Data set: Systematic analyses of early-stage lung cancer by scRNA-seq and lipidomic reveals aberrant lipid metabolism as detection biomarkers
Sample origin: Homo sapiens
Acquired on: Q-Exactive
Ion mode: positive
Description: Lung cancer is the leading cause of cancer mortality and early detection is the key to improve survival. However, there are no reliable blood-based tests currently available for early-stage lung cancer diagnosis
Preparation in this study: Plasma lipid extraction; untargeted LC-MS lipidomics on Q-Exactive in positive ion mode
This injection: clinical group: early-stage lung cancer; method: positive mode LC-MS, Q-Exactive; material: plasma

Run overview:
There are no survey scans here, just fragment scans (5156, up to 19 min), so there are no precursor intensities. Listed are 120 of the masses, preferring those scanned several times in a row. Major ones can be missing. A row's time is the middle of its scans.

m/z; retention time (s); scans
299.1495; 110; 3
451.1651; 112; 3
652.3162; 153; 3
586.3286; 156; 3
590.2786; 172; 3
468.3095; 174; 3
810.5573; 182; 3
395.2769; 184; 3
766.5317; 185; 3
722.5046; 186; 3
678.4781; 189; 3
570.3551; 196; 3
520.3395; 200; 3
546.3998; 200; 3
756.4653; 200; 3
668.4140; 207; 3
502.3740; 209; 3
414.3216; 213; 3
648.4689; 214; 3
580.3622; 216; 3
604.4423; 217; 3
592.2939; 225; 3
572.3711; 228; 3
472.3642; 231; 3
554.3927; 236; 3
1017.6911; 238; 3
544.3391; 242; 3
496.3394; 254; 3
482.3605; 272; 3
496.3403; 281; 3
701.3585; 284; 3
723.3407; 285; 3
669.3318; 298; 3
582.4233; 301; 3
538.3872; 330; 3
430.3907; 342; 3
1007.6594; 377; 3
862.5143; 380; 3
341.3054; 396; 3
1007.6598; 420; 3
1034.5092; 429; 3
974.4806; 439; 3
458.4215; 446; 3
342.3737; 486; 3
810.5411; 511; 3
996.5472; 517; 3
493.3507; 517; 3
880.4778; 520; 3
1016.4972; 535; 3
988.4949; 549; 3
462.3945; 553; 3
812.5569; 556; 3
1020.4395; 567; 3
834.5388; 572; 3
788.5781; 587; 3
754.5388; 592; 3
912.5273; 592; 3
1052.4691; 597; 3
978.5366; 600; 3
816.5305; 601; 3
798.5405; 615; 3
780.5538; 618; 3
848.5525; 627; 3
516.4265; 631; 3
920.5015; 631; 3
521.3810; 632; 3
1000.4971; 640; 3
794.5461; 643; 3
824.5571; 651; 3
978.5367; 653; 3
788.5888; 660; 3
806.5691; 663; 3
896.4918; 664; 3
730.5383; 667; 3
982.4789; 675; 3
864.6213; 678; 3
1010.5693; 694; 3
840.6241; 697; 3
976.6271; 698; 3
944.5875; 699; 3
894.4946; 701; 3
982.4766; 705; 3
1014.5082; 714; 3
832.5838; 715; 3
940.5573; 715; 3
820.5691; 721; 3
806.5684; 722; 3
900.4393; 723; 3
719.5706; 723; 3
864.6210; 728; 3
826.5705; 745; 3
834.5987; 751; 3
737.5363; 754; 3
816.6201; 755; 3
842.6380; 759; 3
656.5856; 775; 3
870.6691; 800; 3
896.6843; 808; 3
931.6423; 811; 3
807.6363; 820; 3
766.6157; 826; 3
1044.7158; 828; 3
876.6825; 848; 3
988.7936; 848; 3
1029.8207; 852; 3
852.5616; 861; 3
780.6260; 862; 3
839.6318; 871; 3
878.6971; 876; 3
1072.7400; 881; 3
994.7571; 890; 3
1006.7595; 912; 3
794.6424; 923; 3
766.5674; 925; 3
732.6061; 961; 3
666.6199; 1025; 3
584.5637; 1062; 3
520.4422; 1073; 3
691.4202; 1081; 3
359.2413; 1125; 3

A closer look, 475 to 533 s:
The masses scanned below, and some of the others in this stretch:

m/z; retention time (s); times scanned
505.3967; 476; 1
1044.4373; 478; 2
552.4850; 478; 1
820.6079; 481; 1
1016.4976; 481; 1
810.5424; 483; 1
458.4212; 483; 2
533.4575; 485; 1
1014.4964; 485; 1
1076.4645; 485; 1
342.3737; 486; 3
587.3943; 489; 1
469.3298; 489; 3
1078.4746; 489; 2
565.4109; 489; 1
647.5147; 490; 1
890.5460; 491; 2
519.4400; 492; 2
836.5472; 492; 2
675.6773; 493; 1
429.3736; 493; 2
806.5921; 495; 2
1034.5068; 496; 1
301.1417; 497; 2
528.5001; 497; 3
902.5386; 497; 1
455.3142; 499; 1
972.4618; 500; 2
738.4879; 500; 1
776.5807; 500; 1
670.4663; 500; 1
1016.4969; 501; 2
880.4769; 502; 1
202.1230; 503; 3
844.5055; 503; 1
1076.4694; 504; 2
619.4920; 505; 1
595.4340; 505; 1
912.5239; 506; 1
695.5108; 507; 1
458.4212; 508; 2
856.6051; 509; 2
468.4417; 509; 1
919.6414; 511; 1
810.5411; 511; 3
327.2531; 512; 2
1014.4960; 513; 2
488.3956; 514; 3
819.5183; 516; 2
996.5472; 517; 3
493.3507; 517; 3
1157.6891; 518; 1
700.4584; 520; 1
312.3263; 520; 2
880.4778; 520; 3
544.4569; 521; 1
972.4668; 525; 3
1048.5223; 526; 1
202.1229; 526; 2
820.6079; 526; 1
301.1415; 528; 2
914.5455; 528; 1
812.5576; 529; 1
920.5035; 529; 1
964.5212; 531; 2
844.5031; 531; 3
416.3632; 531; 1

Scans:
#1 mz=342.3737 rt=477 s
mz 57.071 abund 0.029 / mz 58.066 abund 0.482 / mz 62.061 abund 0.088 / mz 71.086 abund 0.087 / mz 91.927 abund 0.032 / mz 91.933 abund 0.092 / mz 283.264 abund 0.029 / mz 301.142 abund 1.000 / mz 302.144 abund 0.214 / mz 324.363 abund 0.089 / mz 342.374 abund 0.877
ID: Low-mass fragments fit 71.086 C5H11+, 62.061 C2H8NO+, 58.066 C3H8N+. Formula: undetermined. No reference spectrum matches.

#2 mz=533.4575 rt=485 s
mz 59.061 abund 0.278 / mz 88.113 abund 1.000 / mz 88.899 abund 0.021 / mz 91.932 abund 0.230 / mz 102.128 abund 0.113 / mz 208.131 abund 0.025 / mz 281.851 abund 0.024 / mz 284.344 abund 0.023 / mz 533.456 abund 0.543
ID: Tentative composition C32H62NaO4+. This ion alone may not settle the call. Much of the strong signal is not assigned to this ion.

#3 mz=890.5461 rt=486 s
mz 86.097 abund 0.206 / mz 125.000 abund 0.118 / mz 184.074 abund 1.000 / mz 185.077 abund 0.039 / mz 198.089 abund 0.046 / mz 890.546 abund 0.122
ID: Tentative composition C47H82NNaO11P+. This ion alone may not settle the call.
Fragment ions:
  86.097 C5H12N+

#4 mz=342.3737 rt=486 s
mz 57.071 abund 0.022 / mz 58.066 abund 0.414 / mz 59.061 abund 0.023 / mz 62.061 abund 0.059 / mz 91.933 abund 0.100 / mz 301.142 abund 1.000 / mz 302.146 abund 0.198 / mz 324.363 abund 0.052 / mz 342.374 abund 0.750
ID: Low-mass fragments fit 62.061 C2H8NO+, 58.066 C3H8N+. Formula: undetermined. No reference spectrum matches.

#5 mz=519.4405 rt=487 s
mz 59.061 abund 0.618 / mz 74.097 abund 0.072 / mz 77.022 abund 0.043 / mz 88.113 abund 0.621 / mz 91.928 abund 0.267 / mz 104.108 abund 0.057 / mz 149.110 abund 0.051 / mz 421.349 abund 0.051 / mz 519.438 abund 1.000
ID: Tentative composition C31H60NaO4+. This ion alone may not settle the call. Much of the strong signal is not assigned to this ion.

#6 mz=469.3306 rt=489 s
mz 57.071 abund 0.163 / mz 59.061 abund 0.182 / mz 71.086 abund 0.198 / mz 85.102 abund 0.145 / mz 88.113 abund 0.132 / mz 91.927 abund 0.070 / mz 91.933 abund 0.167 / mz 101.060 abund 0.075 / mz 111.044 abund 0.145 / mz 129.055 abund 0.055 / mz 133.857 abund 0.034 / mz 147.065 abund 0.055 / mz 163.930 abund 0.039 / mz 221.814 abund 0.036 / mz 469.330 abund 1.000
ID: Tentative composition C28H46NaO4+. This ion alone may not settle the call.
Fragment ions:
  57.071 C4H9+
  71.086 C5H11+
  85.102 C6H13+
  101.060 C5H9O2+
  111.044 C6H7O2+
  129.055 C6H9O3+
  147.065 C6H11O4+
  469.330 C28H46NaO4+ (precursor)

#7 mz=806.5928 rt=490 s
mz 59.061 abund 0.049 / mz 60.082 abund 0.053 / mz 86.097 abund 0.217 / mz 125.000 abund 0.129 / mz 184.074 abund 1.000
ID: Tentatively the lipid PC 35:1;O2 (C43H84NO10P, [M+H]+).
Fragment ions:
  60.082 C3H10N+
  86.097 C5H12N+
  125.000 C2H6O4P+

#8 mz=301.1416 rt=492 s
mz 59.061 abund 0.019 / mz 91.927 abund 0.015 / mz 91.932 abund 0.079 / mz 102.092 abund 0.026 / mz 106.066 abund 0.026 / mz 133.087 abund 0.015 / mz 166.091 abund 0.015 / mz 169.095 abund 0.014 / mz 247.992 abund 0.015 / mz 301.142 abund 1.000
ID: Low-mass fragments fit 106.066 C7H8N+, 59.061 C2H7N2+. Formula: undetermined. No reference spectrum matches.

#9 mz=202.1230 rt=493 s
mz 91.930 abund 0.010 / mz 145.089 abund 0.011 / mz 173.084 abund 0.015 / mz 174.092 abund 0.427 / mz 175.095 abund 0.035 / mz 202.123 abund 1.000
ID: [M+H]+ of C13H15NO; best candidate, uncertain: 6-ethoxy-2,4-dimethylquinoline, CCOc1ccc2nc(C)cc(C)c2c1.
Fragment ions:
  174.092 C11H12NO+ (loss of C2H4)
  202.123 C13H16NO+ (precursor)
Possible structures for C13H15NO [M+H]+ (probability):
  6-ethoxy-2,4-dimethylquinoline, CCOc1ccc2nc(C)cc(C)c2c1, p=0.66
  none of these, p=0.34

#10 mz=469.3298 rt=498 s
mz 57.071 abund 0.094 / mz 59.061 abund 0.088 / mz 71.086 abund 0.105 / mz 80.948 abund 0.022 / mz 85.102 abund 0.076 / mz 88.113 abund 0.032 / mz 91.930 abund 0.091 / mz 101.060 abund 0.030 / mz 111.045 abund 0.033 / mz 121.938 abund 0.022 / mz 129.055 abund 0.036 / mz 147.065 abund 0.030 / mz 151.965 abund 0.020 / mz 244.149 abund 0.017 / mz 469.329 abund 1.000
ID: Tentative composition C28H46NaO4+. This ion alone may not settle the call.
Fragment ions:
  57.071 C4H9+
  71.086 C5H11+
  85.102 C6H13+
  101.060 C5H9O2+
  111.045 C6H7O2+
  129.055 C6H9O3+
  147.065 C6H11O4+
  244.149 C16H20O2+•
  469.329 C28H46NaO4+ (precursor)

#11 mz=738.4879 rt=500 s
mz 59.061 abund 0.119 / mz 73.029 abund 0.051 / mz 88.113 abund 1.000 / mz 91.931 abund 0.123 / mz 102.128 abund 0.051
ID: Low-mass fragments fit 102.128 C6H16N+, 88.113 C5H14N+, 73.029 C3H5O2+, 59.061 C2H7N2+. Formula: undetermined. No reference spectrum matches.

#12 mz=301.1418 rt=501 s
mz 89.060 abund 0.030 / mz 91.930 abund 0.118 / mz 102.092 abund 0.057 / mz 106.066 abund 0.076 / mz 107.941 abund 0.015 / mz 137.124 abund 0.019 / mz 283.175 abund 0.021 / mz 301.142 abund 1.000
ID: Low-mass fragments fit 106.066 C7H8N+, 89.060 C4H9O2+. Possible markers: 89.060 (polyethylene glycol unit). Formula: undetermined. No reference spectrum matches.

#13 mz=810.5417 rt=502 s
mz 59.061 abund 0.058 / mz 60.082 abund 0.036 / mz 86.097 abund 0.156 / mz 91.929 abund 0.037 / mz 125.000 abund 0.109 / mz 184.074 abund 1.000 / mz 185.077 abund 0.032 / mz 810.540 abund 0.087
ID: Low-mass fragments fit 86.097 C5H12N+, 59.061 C2H7N2+. Formula: undetermined. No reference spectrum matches.

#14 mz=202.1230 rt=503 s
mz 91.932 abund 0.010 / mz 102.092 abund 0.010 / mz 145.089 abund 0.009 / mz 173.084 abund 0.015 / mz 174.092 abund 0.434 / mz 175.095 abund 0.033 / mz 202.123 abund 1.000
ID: [M+H]+ of C13H15NO; best candidate, uncertain: 6-ethoxy-2,4-dimethylquinoline, CCOc1ccc2nc(C)cc(C)c2c1.
Fragment ions:
  174.092 C11H12NO+ (loss of C2H4)
  202.123 C13H16NO+ (precursor)
Possible structures for C13H15NO [M+H]+ (probability):
  6-ethoxy-2,4-dimethylquinoline, CCOc1ccc2nc(C)cc(C)c2c1, p=0.66
  none of these, p=0.34

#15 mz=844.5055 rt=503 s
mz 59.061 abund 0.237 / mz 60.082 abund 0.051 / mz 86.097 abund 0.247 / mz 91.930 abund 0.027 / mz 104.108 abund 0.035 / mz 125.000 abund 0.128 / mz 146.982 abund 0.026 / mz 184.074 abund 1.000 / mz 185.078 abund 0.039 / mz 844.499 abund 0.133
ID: Low-mass fragments fit 86.097 C5H12N+, 60.082 C3H10N+, 59.061 C2H7N2+. Formula: undetermined. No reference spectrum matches.

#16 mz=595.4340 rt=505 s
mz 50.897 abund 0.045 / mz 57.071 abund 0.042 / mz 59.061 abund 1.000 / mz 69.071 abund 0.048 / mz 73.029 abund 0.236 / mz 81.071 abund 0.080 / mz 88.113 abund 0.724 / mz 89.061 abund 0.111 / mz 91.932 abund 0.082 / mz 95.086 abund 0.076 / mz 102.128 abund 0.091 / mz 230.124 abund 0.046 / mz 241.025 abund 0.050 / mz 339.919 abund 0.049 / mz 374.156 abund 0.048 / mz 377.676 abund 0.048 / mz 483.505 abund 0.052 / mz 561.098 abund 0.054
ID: Low-mass fragments fit 102.128 C6H16N+, 95.086 C7H11+, 89.061 C4H9O2+, 88.113 C5H14N+, 81.071 C6H9+, 73.029 C3H5O2+, 59.061 C2H7N2+. Formula candidates: C33H59N2O7+, score 0.11. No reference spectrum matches.

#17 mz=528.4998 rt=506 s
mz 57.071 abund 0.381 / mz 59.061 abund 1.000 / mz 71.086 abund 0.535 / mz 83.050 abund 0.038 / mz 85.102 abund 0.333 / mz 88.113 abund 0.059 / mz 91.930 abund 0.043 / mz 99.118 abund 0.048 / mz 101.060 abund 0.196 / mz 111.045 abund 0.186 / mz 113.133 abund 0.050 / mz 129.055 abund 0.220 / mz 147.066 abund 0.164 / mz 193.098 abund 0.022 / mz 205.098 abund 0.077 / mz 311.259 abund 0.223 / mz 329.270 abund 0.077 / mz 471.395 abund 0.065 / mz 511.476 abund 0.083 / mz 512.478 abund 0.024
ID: C32H66NO4+; most likely C32H62O4 as [M+NH4]+. No structure assigned.
Fragment ions:
  57.071 C4H9+
  71.086 C5H11+
  85.102 C6H13+
  99.118 C7H15+
  101.060 C5H9O2+
  111.045 C6H7O2+
  113.133 C8H17+
  129.055 C6H9O3+
  147.066 C6H11O4+
  329.270 C19H37O4+
  511.476 C32H63O4+ (loss of NH3)
Possible structures for C32H62O4 [M+NH4]+ (probability):
  bis(11-methyldodecyl) hexanedioate, CC(C)CCCCCCCCCCOC(=O)CCCCC(=O)OCCCCCCCCCCC(C)C, p=0.16
  ditridecyl hexanedioate, CCCCCCCCCCCCCOC(=O)CCCCC(=O)OCCCCCCCCCCCCC, p=0.12
  none of these, p=0.72

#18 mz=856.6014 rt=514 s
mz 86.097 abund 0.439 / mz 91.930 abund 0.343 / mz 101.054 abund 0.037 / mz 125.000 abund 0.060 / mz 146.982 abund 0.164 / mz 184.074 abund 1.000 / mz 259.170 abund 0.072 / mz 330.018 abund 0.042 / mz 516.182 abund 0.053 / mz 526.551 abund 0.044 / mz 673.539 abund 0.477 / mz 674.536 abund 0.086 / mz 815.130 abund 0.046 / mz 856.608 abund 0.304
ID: Tentative composition C45H88NNaO10P+. This ion alone may not settle the call.
Fragment ions:
  86.097 C5H12N+
  146.982 C2H5NaO4P+
  674.536 C39H73NNaO6+
  856.608 C45H88NNaO10P+ (precursor)

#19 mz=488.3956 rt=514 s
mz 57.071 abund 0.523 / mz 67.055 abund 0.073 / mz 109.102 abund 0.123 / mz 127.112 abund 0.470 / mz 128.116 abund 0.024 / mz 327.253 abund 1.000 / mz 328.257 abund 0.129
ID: Tentative composition C27H54NO6+.
Fragment ions:
  57.071 C4H9+
  67.055 C5H7+
  109.102 C8H13+
  127.112 C8H15O+
  327.253 C19H35O4+

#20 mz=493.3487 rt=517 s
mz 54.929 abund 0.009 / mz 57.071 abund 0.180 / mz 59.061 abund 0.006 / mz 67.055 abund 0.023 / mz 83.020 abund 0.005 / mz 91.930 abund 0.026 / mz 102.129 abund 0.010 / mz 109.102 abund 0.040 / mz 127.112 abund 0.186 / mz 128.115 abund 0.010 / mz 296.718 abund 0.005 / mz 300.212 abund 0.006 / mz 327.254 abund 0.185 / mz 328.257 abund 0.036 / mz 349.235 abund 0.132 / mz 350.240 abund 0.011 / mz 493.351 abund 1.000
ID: Tentative composition C27H50NaO6+.
Fragment ions:
  57.071 C4H9+
  67.055 C5H7+
  109.102 C8H13+
  127.112 C8H15O+
  349.235 C19H34NaO4+
  493.351 C27H50NaO6+ (precursor)

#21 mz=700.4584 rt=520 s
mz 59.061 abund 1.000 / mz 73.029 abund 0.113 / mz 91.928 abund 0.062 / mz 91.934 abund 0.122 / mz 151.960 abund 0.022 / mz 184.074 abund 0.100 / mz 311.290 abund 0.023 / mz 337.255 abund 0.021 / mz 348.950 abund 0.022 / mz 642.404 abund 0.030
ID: Low-mass fragments fit 73.029 C3H5O2+, 59.061 C2H7N2+. Formula: undetermined. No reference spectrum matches.

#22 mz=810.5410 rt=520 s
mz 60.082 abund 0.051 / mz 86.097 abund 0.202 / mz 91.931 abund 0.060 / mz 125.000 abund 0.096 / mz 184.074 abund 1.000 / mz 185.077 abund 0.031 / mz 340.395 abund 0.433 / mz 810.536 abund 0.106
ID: Low-mass fragments fit 86.097 C5H12N+, 60.082 C3H10N+. Formula: undetermined. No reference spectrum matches.

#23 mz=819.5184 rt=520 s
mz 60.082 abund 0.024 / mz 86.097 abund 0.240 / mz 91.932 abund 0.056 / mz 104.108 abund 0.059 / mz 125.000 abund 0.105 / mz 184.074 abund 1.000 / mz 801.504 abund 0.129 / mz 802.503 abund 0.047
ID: Low-mass fragments fit 104.108 C5H14NO+, 86.097 C5H12N+. Formula: undetermined. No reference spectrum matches.

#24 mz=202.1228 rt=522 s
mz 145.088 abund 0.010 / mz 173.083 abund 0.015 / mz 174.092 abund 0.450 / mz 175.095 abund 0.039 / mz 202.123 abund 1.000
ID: [M+H]+ of C13H15NO; best candidate, uncertain: 6-ethoxy-2,4-dimethylquinoline, CCOc1ccc2nc(C)cc(C)c2c1. Likely class: Quinolines and derivatives.
Fragment ions:
  174.092 C11H12NO+ (loss of C2H4)
  202.123 C13H16NO+ (precursor)
Possible structures for C13H15NO [M+H]+ (probability):
  6-ethoxy-2,4-dimethylquinoline, CCOc1ccc2nc(C)cc(C)c2c1, p=0.67
  none of these, p=0.33

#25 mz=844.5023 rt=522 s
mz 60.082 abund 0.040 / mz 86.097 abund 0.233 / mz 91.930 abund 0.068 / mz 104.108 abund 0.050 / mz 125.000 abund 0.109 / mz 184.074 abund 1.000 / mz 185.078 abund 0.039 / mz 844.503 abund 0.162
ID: Low-mass fragments fit 104.108 C5H14NO+, 86.097 C5H12N+. Formula: undetermined. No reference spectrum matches.

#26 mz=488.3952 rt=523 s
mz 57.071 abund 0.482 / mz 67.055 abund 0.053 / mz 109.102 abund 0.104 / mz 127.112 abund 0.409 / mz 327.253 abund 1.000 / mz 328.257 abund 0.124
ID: Tentative composition C27H54NO6+.
Fragment ions:
  57.071 C4H9+
  67.055 C5H7+
  109.102 C8H13+
  127.112 C8H15O+
  327.253 C19H35O4+

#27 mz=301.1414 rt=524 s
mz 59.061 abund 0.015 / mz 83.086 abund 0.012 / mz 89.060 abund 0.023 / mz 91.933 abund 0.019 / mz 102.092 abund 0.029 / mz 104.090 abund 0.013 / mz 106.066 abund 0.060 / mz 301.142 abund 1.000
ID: Low-mass fragments fit 106.066 C7H8N+, 89.060 C4H9O2+, 83.086 C6H11+, 59.061 C2H7N2+. Possible markers: 89.060 (polyethylene glycol unit). Formula candidates: C14H17N6O2+, score 0.09. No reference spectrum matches.

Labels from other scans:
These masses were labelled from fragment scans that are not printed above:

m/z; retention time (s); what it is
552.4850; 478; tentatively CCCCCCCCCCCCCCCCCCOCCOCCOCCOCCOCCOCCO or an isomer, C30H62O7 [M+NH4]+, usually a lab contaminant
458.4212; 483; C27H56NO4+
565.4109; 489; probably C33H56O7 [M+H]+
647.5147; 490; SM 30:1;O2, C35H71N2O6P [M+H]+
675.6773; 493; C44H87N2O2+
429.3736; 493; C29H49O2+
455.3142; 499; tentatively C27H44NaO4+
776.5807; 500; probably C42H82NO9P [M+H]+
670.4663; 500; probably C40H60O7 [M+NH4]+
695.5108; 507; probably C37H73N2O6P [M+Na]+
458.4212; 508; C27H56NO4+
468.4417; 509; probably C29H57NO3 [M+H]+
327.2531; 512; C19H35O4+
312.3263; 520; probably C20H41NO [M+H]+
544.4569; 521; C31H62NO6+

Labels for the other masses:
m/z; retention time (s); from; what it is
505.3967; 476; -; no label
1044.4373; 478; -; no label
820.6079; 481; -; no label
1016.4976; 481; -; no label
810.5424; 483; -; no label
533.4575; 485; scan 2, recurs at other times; tentatively C32H62NaO4+ (the spectrum may be mixed) (perhaps background, or a peak's tail)
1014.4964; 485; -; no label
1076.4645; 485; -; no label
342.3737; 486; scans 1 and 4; no label
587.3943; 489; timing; probably [M+Na]+ of the molecule that gives 565.4109 (C33H56O7)
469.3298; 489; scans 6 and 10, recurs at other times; tentatively C28H46NaO4+ (perhaps background, or a peak's tail)
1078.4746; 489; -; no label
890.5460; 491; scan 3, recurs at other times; tentatively C47H82NNaO11P+ (perhaps background, or a peak's tail)
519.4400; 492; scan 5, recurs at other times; tentatively C31H60NaO4+ (the spectrum may be mixed) (perhaps background, or a peak's tail)
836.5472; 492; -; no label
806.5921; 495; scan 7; tentatively PC 35:1;O2, C43H84NO10P [M+H]+
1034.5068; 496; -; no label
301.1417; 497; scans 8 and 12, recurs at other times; no label (perhaps background, or a peak's tail)
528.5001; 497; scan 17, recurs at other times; probably C32H62O4 [M+NH4]+ (perhaps background, or a peak's tail)
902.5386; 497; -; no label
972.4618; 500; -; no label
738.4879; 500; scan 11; no label
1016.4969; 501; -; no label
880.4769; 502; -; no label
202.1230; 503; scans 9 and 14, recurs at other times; tentatively 6-ethoxy-2,4-dimethylquinoline, C13H15NO [M+H]+ (perhaps background, or a peak's tail)
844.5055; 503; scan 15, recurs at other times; no label (perhaps background, or a peak's tail)
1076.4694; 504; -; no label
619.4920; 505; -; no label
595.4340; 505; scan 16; no label
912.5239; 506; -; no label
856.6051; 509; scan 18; tentatively C45H88NNaO10P+
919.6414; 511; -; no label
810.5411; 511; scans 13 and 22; no label
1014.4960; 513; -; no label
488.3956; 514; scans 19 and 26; tentatively C27H54NO6+
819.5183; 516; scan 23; no label
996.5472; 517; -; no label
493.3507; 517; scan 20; tentatively C27H50NaO6+
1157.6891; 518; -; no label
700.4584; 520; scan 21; no label
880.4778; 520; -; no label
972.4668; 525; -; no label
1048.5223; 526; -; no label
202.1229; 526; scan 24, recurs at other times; tentatively 6-ethoxy-2,4-dimethylquinoline, C13H15NO [M+H]+ (perhaps background, or a peak's tail)
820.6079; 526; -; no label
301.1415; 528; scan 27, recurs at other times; no label (perhaps background, or a peak's tail)
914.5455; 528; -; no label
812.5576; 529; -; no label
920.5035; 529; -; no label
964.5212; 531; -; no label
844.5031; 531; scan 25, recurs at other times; no label (perhaps background, or a peak's tail)
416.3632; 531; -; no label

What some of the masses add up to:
- At 489 s, 2 masses probably come from one molecule, C33H56O7: 565.4109 [M+H]+ and 587.3943 [M+Na]+.